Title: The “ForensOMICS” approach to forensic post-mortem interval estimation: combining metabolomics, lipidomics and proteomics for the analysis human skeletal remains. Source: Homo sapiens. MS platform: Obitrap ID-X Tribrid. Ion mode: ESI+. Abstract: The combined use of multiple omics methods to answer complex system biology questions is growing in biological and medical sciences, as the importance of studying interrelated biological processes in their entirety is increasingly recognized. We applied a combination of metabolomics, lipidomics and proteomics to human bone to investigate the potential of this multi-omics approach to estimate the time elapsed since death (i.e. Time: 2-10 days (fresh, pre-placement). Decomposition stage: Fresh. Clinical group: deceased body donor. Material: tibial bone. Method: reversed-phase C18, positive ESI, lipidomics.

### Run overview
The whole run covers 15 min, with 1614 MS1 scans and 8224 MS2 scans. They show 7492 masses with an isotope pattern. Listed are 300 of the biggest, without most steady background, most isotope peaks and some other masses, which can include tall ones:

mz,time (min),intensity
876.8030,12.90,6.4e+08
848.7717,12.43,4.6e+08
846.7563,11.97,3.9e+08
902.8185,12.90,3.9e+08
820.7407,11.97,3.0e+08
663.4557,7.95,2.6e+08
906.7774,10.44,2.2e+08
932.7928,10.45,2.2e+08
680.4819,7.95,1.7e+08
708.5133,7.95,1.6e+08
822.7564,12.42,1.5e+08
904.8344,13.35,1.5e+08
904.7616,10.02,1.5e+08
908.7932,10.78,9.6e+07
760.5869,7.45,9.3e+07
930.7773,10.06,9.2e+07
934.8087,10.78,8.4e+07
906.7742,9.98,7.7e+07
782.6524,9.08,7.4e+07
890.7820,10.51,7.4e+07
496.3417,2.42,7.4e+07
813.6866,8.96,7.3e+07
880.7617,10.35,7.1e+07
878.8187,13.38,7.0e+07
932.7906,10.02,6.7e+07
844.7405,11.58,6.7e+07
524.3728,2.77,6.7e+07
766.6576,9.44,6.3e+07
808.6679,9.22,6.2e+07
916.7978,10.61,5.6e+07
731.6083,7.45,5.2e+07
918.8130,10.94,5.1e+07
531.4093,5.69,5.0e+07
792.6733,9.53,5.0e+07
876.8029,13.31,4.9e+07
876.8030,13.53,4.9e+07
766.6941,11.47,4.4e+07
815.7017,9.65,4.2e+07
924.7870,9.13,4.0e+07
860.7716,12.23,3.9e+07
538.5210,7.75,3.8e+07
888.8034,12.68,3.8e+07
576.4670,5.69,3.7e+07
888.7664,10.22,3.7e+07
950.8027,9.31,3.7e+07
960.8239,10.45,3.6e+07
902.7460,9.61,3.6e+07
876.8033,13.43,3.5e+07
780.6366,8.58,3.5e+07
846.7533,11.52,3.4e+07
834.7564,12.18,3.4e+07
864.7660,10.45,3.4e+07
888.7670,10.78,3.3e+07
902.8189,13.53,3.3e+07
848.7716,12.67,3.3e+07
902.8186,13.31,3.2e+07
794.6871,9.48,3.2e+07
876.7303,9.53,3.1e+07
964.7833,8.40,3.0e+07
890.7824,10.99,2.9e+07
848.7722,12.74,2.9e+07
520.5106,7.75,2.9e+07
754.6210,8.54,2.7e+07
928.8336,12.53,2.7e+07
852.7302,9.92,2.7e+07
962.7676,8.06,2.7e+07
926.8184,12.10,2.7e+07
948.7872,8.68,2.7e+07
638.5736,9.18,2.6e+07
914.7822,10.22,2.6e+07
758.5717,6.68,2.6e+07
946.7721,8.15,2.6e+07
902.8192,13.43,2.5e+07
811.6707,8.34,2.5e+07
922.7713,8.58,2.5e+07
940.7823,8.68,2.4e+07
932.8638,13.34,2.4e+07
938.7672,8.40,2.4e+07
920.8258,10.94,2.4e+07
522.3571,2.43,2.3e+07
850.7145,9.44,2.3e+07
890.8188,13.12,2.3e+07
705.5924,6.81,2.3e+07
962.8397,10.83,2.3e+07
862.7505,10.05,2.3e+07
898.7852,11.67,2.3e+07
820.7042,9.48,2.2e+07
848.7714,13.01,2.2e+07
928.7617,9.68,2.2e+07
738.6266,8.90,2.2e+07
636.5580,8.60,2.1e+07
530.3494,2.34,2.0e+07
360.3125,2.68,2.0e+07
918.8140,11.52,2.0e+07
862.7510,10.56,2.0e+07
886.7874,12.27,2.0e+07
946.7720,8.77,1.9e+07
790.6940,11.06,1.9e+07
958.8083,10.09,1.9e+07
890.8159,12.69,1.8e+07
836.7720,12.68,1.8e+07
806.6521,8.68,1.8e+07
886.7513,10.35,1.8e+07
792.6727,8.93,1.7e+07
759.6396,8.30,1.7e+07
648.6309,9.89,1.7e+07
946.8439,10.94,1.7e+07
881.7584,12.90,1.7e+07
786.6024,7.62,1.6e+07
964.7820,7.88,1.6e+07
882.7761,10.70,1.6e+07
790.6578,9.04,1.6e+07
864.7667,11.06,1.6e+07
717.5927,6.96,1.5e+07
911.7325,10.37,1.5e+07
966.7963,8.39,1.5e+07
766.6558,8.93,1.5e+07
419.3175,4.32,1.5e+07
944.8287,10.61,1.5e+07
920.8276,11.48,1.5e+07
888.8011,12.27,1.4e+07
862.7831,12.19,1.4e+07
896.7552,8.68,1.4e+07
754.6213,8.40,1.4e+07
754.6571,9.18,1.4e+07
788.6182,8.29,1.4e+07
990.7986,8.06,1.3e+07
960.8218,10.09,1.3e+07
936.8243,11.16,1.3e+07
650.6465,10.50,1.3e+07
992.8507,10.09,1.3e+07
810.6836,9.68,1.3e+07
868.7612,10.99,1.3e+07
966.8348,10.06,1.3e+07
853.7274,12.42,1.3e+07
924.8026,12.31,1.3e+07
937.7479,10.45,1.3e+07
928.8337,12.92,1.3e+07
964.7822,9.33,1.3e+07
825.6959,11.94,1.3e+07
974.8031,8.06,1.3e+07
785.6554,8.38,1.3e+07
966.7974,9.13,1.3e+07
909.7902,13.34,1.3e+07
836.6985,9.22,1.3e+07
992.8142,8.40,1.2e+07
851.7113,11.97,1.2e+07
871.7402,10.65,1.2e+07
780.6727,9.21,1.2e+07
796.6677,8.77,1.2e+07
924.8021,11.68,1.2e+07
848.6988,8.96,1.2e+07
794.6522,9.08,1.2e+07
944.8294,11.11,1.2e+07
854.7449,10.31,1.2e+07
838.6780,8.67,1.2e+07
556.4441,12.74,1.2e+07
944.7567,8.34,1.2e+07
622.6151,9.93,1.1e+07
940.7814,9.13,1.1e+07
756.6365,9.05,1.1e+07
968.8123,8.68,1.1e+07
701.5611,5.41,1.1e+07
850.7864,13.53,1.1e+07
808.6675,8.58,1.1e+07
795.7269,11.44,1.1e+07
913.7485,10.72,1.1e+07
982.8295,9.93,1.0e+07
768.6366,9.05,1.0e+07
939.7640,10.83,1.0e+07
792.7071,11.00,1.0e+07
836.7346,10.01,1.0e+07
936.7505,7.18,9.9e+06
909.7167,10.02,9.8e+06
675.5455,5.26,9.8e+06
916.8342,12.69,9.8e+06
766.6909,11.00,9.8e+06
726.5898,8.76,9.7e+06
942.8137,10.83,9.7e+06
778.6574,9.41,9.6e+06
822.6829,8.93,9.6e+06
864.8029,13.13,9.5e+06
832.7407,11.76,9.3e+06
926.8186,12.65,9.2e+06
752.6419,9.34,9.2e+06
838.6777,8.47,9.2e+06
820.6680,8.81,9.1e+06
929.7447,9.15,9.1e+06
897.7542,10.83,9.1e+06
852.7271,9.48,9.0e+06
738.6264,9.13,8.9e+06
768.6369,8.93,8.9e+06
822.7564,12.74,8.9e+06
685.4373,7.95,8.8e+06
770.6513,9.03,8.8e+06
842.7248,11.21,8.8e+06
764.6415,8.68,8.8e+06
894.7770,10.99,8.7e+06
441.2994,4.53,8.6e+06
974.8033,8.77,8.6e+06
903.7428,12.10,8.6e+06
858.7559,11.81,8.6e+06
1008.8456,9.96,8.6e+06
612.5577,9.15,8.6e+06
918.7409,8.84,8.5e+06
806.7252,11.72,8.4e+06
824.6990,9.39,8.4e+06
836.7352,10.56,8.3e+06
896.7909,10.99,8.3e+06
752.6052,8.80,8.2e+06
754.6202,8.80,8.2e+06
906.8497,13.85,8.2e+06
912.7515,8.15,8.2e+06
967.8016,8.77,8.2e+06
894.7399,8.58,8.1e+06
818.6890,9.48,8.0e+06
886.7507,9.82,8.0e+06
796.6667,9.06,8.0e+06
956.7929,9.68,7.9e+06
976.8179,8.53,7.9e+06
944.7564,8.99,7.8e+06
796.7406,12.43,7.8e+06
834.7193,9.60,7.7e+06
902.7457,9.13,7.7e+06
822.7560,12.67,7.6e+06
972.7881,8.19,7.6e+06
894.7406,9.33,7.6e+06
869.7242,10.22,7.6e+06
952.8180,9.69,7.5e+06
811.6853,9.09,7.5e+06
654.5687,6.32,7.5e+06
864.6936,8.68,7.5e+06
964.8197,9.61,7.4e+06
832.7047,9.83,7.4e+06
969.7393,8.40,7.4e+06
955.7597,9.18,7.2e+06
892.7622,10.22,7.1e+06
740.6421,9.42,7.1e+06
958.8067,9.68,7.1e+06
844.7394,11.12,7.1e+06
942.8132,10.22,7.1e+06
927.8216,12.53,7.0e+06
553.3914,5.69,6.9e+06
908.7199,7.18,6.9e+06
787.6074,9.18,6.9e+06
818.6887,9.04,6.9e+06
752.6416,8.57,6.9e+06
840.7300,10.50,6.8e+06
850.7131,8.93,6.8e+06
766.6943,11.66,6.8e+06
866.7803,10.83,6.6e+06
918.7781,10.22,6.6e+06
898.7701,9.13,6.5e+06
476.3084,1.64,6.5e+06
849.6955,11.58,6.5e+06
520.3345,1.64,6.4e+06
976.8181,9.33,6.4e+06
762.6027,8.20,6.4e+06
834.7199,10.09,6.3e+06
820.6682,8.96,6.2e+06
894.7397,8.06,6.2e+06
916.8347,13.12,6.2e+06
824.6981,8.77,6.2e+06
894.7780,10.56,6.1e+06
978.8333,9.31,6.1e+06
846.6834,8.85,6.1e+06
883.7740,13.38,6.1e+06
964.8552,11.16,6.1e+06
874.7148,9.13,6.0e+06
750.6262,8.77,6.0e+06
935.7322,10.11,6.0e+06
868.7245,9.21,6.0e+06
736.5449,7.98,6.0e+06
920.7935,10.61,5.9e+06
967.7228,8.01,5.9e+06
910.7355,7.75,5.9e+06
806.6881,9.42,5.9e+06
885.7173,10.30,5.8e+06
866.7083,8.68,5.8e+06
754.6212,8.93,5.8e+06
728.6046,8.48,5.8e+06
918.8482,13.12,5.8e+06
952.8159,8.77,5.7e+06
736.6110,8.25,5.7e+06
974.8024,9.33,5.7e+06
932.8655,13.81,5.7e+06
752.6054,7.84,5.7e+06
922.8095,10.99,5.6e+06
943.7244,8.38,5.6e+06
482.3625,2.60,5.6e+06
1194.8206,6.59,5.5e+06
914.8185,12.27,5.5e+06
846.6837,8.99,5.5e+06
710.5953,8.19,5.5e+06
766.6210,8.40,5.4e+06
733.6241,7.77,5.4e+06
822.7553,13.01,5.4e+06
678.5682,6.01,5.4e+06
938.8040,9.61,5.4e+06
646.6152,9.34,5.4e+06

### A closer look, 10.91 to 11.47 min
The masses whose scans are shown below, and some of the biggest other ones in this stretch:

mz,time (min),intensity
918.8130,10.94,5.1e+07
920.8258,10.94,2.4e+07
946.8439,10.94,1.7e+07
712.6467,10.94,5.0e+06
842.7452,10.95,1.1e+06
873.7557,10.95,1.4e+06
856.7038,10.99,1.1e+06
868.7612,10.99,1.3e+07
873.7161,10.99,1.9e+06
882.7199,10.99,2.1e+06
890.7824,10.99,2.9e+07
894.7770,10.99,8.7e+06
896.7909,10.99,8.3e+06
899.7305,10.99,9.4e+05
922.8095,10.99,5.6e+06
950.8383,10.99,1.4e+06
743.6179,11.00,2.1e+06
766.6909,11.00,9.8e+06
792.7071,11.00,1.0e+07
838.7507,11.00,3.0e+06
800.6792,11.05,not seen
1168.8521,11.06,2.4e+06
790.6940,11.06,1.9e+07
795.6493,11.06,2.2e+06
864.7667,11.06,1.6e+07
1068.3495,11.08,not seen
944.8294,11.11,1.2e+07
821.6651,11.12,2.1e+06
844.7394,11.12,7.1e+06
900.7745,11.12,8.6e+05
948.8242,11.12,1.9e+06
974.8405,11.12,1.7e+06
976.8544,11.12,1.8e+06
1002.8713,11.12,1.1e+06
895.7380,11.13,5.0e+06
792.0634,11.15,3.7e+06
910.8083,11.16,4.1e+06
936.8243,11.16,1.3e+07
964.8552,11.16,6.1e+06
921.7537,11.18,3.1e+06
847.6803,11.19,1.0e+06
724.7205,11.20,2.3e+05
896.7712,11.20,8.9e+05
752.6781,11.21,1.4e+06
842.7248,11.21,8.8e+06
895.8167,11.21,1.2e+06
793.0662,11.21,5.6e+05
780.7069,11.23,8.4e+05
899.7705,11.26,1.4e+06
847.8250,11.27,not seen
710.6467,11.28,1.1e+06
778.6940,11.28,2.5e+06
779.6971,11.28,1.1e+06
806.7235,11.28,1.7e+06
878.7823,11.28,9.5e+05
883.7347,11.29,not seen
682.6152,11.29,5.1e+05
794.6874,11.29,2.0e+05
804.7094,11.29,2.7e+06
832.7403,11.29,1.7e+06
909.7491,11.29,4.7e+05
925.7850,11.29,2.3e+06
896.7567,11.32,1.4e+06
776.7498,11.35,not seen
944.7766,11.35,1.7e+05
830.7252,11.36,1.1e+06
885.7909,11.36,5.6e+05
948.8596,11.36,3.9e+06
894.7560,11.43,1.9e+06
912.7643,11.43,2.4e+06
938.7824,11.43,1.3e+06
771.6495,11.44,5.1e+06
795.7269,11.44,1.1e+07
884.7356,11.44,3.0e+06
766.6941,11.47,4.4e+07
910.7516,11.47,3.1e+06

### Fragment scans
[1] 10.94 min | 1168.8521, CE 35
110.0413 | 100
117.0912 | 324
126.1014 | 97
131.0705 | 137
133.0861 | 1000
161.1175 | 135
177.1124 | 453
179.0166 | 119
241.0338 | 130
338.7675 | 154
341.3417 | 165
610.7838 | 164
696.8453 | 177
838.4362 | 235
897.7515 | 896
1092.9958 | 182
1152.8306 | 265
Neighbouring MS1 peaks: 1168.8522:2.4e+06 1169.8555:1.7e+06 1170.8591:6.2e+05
Likely formula C58H118O21 ([M+NH4]+, ion C58H122NO21+). Confidence 0.80.
Structure candidates for C58H118O21 [M+NH4]+, most likely first:
CCCCCCCCCCCCCCCCCCOCCOCCOCCOCCOCCOCCOCCOCCOCCOCCOCCOCCOCCOCCOCCOCCOCCOCCOCCOCCO (0.46)
something else (0.54)
Peak formulas, by exact mass:
341.3417 C22H45O2+
241.0338 C10H9O7+
177.1124 C8H17O4+
161.1175 C8H17O3+
131.0705 C6H11O3+
117.0912 C6H13O2+

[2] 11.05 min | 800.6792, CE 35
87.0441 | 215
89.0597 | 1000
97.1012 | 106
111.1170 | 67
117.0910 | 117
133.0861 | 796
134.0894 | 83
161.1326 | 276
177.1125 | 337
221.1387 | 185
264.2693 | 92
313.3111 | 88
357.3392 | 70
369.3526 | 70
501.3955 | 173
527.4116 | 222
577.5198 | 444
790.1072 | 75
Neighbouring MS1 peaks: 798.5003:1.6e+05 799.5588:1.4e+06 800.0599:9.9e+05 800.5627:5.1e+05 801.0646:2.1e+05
Ion formula probably C50H90NO6+.
Peak formulas, by exact mass:
577.5198 C37H69O4+
527.4116 C34H55O4+
501.3955 C32H53O4+
369.3526 C27H45+
313.3111 C20H41O2+
264.2693 C18H34N+
161.1326 C12H17+
117.0910 C6H13O2+
111.1170 C8H15+
97.1012 C7H13+
87.0441 C4H7O2+

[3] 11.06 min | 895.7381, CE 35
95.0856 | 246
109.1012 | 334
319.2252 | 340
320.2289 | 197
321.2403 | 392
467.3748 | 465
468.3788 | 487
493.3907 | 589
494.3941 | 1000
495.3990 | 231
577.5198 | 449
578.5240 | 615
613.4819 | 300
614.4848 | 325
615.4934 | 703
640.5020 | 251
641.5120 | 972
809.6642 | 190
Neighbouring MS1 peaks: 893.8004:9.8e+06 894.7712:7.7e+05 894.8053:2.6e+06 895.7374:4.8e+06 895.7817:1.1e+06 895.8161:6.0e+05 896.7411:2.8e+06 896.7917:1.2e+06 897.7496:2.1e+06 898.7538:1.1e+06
Ion formula probably C55H100NaO7+.
Peak formulas, by exact mass:
640.5020 C39H69NaO5+•
577.5198 C37H69O4+
493.3907 C30H53O5+
467.3748 C28H51O5+
321.2403 C18H34NaO3+
319.2252 C18H32NaO3+
109.1012 C8H13+
95.0856 C7H11+

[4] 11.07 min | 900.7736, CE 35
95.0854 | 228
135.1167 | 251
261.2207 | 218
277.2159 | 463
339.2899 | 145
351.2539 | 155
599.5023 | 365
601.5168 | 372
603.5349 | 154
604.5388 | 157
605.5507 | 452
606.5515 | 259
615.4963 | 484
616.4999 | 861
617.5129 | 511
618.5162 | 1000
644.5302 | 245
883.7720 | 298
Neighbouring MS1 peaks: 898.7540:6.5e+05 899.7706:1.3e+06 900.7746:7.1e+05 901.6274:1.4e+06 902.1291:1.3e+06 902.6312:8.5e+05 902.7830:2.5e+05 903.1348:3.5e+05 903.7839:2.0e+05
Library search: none. No confident formula. Small ions: 135.1167 C10H15+, 95.0854 C7H11+.

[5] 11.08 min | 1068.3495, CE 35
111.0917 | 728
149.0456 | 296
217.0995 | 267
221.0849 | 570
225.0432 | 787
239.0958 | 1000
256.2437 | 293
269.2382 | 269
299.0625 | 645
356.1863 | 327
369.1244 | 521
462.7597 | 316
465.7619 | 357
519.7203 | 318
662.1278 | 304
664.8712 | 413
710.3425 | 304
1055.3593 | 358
Reads as siloxane background ion. A better scan would help confirm this. Confidence 0.93.

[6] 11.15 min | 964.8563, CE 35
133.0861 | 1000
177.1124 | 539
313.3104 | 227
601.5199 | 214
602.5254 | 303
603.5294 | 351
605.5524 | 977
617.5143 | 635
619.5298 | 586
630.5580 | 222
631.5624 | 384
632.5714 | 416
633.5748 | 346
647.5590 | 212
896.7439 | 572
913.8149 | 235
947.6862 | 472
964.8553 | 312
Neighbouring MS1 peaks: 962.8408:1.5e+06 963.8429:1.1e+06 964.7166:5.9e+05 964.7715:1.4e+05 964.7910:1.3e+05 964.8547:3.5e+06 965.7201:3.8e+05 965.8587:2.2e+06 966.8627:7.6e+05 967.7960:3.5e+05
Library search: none. No confident formula.

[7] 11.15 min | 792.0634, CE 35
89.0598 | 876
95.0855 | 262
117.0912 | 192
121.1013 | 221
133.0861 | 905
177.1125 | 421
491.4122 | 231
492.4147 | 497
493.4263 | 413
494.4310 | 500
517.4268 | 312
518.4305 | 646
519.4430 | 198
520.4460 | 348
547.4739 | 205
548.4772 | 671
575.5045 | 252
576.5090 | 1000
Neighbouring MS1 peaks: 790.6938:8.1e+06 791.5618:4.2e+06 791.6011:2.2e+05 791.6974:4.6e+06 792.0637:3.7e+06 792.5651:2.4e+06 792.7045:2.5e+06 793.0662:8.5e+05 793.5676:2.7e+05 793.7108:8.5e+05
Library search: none. No confident formula. Small ions: 121.1013 C9H13+, 117.0912 C6H13O2+, 95.0855 C7H11+, 89.0598 C4H9O2+. Commonly read as 89.0598 (polyethylene glycol unit), though other structures fit. The spectrum may be mixed.

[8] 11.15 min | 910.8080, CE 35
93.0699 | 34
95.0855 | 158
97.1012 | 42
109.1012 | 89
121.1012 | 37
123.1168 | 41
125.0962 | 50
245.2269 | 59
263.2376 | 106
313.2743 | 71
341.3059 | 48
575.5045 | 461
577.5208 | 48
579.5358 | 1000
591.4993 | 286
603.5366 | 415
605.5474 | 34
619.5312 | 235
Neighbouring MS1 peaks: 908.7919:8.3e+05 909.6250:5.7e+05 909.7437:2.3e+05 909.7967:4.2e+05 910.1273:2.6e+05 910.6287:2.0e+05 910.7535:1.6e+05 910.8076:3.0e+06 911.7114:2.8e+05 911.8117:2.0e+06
Ion formula probably C55H108NO8+.

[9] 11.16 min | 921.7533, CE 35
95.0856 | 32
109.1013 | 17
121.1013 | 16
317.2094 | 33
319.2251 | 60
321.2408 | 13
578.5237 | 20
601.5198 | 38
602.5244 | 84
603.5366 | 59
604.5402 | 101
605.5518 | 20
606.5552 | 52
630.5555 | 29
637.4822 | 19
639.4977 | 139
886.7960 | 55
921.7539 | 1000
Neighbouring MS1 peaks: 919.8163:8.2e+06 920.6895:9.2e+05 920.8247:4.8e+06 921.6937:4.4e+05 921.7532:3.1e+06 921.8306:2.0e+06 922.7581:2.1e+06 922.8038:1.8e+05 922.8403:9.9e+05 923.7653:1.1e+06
Ion formula probably C57H102NaO7+.
Peak formulas, by exact mass:
921.7539 C57H102NaO7+ precursor
637.4822 C39H66NaO5+
605.5518 C39H73O4+
603.5366 C39H71O4+
601.5198 C39H69O4+
321.2408 C18H34NaO3+
319.2251 C18H32NaO3+
317.2094 C18H30NaO3+
121.1013 C9H13+
109.1013 C8H13+
95.0856 C7H11+

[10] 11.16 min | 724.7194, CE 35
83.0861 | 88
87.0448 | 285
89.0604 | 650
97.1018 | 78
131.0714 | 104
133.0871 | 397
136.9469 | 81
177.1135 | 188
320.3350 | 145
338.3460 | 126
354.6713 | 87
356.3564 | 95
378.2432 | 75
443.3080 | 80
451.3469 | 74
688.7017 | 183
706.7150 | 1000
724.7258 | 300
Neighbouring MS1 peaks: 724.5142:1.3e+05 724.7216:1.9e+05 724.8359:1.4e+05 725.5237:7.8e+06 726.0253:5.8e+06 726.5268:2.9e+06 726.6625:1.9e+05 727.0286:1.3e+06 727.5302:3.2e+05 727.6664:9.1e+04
Ion formula probably C46H94NO4+. The spectrum may be mixed.

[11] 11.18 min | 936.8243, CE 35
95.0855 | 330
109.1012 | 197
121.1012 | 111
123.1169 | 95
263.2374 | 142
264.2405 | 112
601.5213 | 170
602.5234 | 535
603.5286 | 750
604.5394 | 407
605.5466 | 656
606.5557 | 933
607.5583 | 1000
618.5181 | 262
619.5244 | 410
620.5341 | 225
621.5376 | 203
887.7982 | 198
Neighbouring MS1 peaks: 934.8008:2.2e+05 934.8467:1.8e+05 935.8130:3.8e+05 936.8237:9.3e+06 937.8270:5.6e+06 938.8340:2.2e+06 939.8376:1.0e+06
Ion formula probably C57H110NO8+.

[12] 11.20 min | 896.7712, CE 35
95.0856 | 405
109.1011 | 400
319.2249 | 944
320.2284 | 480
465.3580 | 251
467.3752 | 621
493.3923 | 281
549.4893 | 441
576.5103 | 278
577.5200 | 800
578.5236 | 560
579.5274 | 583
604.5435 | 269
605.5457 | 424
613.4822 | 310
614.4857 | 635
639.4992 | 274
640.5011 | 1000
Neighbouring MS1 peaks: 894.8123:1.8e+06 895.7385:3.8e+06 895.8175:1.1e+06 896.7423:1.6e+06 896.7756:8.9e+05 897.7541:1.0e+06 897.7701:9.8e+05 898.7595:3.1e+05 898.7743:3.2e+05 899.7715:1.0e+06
Ion formula probably C57H102NO6+. A better scan would help confirm this. Confidence 0.75. The spectrum may be mixed.
Peak formulas, by exact mass:
639.4992 C41H67O5+
613.4822 C39H65O5+
577.5200 C37H69O4+
576.5103 C37H68O4+•
549.4893 C35H65O4+
493.3923 C33H51NO2+•
467.3752 C28H51O5+
465.3580 C28H49O5+
109.1011 C8H13+
95.0856 C7H11+

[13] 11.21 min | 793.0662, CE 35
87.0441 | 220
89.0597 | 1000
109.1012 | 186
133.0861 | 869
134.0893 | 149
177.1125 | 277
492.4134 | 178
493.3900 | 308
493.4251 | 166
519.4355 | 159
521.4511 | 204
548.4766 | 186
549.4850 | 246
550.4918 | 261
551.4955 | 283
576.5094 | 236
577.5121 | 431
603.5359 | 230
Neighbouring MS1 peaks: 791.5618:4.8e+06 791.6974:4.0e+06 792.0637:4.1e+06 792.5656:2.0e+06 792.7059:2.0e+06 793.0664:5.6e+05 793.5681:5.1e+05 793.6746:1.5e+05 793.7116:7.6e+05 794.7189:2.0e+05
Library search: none. No confident formula. Small ions: 109.1012 C8H13+, 89.0597 C4H9O2+, 87.0441 C4H7O2+. Commonly read as 89.0597 (polyethylene glycol unit), though other structures fit. The spectrum may be mixed.

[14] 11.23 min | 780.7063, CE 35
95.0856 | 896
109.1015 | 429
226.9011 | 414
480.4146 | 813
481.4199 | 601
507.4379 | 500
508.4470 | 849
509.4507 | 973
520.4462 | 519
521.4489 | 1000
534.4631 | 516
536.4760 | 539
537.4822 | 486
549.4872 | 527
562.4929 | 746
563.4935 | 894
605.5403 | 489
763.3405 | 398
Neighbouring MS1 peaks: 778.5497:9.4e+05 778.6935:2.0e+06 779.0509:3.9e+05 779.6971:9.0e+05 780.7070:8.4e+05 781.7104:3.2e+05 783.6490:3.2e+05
Ion formula C48H94NO6+; adduct and structure open.

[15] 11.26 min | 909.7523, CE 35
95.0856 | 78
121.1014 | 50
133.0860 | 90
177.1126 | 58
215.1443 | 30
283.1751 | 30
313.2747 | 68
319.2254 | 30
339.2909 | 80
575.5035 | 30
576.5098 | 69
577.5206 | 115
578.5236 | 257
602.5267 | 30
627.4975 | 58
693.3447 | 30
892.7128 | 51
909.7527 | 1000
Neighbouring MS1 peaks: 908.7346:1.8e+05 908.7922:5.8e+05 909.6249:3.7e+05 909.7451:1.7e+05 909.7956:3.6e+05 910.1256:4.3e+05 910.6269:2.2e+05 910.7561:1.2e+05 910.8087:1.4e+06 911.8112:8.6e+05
Ion formula probably C56H102NaO7+. The spectrum may be mixed.
Peak formulas, by exact mass:
909.7527 C56H102NaO7+ precursor
577.5206 C37H69O4+
339.2909 C21H39O3+
319.2254 C18H32NaO3+
313.2747 C19H37O3+
283.1751 C12H27O7+
121.1014 C9H13+
95.0856 C7H11+

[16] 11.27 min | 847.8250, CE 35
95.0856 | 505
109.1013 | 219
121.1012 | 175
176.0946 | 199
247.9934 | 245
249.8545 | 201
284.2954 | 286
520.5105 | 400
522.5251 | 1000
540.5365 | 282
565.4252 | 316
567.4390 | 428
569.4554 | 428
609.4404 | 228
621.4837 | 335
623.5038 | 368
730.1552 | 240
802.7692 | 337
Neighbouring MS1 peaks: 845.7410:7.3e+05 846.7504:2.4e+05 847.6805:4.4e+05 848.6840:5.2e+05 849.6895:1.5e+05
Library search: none. No confident formula. Small ions: 121.1012 C9H13+, 109.1013 C8H13+, 95.0856 C7H11+.

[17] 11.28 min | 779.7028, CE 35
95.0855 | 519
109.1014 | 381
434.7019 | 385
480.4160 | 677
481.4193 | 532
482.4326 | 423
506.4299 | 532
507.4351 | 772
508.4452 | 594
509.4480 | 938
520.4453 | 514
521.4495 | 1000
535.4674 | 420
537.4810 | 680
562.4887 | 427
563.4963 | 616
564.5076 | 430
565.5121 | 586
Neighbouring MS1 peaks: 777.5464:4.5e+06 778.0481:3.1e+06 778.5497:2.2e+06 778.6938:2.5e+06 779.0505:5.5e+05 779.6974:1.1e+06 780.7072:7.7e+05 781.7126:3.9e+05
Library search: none. No confident formula. Small ions: 109.1014 C8H13+, 95.0855 C7H11+.

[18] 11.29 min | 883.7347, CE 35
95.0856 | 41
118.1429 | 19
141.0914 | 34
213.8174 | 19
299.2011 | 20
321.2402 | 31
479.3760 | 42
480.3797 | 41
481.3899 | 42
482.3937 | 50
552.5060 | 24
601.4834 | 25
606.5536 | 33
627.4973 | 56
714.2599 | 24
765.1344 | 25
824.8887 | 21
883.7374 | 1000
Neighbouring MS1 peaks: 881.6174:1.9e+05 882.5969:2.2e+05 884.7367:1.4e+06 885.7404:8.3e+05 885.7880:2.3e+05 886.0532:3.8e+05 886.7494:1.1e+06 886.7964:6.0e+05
Ion formula probably C54H100NaO7+.
Peak formulas, by exact mass:
883.7374 C54H100NaO7+ precursor
627.4973 C38H68NaO5+
601.4834 C38H65O5+
481.3899 C29H53O5+
321.2402 C18H34NaO3+
299.2011 C20H27O2+
141.0914 C8H13O2+
95.0856 C7H11+

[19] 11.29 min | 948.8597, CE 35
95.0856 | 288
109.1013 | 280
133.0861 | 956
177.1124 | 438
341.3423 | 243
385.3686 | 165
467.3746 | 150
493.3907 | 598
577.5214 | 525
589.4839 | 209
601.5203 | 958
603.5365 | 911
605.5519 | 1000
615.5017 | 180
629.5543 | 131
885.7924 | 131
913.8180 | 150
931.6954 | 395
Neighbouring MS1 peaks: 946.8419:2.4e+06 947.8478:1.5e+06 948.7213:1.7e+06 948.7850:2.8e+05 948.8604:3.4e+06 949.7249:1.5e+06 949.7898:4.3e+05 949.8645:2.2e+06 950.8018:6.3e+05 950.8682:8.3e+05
Ion formula probably C59H114NO7+.
Peak formulas, by exact mass:
885.7924 C57H105O6+
605.5519 C39H73O4+
603.5365 C39H71O4+
577.5214 C37H69O4+
493.3907 C30H53O5+
467.3746 C28H51O5+
385.3686 C24H49O3+
341.3423 C22H45O2+
109.1013 C8H13+
95.0856 C7H11+

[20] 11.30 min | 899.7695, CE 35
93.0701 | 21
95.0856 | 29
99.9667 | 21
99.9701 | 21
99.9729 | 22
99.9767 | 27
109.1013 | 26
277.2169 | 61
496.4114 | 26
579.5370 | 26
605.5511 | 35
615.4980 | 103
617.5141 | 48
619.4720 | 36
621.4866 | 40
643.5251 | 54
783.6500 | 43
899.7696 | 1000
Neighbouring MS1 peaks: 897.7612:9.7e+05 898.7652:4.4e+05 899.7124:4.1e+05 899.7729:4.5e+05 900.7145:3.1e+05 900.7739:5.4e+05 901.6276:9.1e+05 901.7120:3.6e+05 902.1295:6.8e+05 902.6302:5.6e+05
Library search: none. No confident formula. Small ions: 109.1013 C8H13+, 95.0856 C7H11+, 93.0701 C7H9+.

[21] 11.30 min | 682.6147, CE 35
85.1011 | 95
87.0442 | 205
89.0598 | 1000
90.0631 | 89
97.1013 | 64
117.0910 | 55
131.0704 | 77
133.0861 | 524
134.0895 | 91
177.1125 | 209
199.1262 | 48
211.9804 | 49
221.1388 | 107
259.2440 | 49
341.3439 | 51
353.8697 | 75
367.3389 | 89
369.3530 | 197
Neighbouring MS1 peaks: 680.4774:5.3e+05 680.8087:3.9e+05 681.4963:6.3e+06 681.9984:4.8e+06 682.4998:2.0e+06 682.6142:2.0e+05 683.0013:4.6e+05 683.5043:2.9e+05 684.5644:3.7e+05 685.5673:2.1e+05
Likely the lipid CE 18:2;O (C45H76O3, [M+NH4]+). Confidence 0.72. The spectrum may be mixed.
Peak formulas, by exact mass:
369.3530 C27H45+
131.0704 C6H11O3+
117.0910 C6H13O2+
97.1013 C7H13+
87.0442 C4H7O2+
85.1011 C6H13+

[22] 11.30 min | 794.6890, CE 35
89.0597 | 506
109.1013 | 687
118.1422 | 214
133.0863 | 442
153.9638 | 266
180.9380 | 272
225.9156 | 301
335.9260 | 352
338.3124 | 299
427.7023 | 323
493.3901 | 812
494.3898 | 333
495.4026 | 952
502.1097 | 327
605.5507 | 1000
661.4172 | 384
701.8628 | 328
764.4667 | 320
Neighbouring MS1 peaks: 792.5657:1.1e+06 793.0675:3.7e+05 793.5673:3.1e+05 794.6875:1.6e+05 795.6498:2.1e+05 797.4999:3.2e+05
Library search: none. No confident formula. Small ions: 109.1013 C8H13+, 89.0597 C4H9O2+. Commonly read as 89.0597 (polyethylene glycol unit), though other structures fit.

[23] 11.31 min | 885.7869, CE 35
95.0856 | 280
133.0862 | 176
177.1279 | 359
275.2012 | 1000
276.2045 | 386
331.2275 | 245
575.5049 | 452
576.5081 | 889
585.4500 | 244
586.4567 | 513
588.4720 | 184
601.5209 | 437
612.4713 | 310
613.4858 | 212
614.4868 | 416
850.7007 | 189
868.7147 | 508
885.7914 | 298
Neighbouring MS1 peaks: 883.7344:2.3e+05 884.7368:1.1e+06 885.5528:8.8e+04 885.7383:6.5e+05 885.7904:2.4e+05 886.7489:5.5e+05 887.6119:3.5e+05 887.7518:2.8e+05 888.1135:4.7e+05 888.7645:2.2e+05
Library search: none. No confident formula. Small ions: 95.0856 C7H11+. The spectrum may be mixed.

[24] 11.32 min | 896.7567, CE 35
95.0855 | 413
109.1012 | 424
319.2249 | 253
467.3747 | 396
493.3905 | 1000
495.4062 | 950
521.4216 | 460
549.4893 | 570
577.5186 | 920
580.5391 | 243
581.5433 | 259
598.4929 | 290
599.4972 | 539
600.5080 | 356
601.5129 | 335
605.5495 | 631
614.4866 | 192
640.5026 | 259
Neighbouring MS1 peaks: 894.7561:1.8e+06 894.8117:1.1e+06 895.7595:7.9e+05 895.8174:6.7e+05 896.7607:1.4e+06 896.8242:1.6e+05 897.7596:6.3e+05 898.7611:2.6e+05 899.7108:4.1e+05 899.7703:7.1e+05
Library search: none. No confident formula. Small ions: 109.1012 C8H13+, 95.0855 C7H11+.

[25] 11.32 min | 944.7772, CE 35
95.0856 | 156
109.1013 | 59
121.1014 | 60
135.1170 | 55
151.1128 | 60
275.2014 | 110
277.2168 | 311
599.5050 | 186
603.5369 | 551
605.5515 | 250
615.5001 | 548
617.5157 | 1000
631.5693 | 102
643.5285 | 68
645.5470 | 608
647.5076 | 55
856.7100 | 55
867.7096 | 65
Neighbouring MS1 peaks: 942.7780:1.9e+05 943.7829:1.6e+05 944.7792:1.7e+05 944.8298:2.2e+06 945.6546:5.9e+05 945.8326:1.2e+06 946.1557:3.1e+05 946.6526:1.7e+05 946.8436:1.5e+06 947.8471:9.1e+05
Ion formula probably C61H102NO6+. The spectrum may be mixed.
Peak formulas, by exact mass:
645.5470 C41H73O5+
643.5285 C41H71O5+
631.5693 C44H73NO+•
617.5157 C39H69O5+
615.5001 C39H67O5+
605.5515 C39H73O4+
603.5369 C39H71O4+
599.5050 C39H67O4+
277.2168 C18H29O2+
275.2014 C18H27O2+
151.1128 C10H15O+
135.1170 C10H15+
121.1014 C9H13+
109.1013 C8H13+
95.0856 C7H11+

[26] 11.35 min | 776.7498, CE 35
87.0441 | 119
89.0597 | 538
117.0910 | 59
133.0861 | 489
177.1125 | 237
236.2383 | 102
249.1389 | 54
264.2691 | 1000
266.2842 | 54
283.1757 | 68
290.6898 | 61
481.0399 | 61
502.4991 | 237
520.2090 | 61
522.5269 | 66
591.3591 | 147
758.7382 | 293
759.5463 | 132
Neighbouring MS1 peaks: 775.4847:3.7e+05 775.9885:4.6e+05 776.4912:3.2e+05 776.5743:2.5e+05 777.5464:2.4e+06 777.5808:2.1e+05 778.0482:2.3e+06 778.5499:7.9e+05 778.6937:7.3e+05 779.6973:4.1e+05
[M+H]+ of C50H97NO4; a weak lead is CCCCCCCCCCCCCC=CC(O)C(COC(=O)CCCCCCCCCCCCCCC)NC(=O)CCCCCCCCCCCCCCC or something close to it. Confidence 0.52.
Peak formulas, by exact mass:
758.7382 C50H96NO3+ (H2O lost)
522.5269 C34H68NO2+
502.4991 C34H64NO+
266.2842 C18H36N+
264.2691 C18H34N+
236.2383 C16H30N+
117.0910 C6H13O2+
87.0441 C4H7O2+

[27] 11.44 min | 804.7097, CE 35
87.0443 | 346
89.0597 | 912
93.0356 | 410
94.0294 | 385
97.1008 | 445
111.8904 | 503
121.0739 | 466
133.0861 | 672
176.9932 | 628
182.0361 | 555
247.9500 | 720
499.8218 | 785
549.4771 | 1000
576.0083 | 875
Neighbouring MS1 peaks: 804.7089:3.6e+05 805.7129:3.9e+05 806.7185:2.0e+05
Ion formula probably C50H94NO6+. Confidence 0.66.
Peak formulas, by exact mass:
549.4771 C34H63NO4+•
97.1008 C7H13+
87.0443 C4H7O2+

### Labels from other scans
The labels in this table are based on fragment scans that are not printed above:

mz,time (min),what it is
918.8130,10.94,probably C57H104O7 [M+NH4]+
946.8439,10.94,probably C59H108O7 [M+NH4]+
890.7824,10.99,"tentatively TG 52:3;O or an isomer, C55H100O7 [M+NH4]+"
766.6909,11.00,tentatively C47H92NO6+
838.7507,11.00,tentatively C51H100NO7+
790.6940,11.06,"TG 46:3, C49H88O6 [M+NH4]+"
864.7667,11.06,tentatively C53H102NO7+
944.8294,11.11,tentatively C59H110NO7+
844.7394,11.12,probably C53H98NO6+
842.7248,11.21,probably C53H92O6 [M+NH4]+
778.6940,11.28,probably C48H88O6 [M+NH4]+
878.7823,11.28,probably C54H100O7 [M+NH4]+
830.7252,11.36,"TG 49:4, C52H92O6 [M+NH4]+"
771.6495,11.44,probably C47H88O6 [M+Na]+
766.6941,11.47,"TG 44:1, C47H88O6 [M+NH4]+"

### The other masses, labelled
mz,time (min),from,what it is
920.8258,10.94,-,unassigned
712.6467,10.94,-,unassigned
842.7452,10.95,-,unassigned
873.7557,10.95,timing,probably [M+H]+ of the molecule that gives 890.7824 (tentatively TG 52:3;O or an isomer)
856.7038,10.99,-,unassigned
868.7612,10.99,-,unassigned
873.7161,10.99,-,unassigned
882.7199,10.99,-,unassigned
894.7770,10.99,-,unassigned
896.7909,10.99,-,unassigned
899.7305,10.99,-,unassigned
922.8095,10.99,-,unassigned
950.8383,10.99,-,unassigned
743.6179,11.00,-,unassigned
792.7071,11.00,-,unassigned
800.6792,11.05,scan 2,"tentatively C50H90NO6+ (not in the survey scan, so doubtful)"
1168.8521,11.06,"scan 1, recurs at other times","probably C58H118O21 [M+NH4]+ (perhaps background, or a peak's tail)"
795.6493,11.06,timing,probably [M+Na]+ of the molecule that gives 790.6940 (TG 46:3)
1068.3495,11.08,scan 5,"probably a siloxane background ion (not in the survey scan, so doubtful)"
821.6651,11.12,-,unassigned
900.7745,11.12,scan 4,unassigned
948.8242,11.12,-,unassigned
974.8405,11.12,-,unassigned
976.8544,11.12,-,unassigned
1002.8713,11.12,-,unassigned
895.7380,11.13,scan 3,tentatively C55H100NaO7+
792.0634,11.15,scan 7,unassigned
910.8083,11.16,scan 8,tentatively C55H108NO8+
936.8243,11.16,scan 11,tentatively C57H110NO8+
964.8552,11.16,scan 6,unassigned
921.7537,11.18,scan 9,tentatively C57H102NaO7+
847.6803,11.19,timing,probably [M+Na]+ of the molecule that gives 842.7248 (C53H92O6)
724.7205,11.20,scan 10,tentatively C46H94NO4+ (the spectrum may be mixed)
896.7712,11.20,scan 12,tentatively C57H102NO6+ (the spectrum may be mixed)
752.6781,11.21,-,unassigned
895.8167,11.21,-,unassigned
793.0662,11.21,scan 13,unassigned
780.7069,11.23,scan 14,probably C48H94NO6+
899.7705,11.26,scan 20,unassigned
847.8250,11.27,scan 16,unassigned
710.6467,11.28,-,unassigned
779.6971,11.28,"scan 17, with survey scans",probably an isotope peak of 778.6940
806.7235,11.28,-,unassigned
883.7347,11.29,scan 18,"tentatively C54H100NaO7+ (not in the survey scan, so doubtful)"
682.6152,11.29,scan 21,"likely CE 18:2;O, C45H76O3 [M+NH4]+ (the spectrum may be mixed)"
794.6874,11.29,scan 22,unassigned
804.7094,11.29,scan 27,tentatively C50H94NO6+
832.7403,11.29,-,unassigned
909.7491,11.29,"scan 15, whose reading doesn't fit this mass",unassigned
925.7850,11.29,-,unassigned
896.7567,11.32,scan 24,unassigned
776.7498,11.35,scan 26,"tentatively CCCCCCCCCCCCCC=CC(O)C(COC(=O)CCCCCCCCCCCCCCC)NC(=O)CCCCCCCCCCCCCCC or an isomer, C50H97NO4 [M+H]+ (not in the survey scan, so doubtful)"
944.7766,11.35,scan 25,tentatively C61H102NO6+ (the spectrum may be mixed)
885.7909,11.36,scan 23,unassigned
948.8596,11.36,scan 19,tentatively C59H114NO7+
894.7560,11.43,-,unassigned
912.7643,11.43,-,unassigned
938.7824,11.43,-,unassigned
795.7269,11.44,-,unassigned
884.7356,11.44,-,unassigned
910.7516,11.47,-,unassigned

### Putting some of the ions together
- At 10.99 min, 2 masses probably come from one molecule, tentatively TG 52:3;O or an isomer (C55H100O7): 890.7824 [M+NH4]+ and 873.7557 [M+H]+.
- At 11.06 min, 2 masses probably come from one molecule, TG 46:3 (C49H88O6): 790.6940 [M+NH4]+ and 795.6493 [M+Na]+.
- At 11.21 min, 2 masses probably come from one molecule, C53H92O6: 842.7248 [M+NH4]+ and 847.6803 [M+Na]+.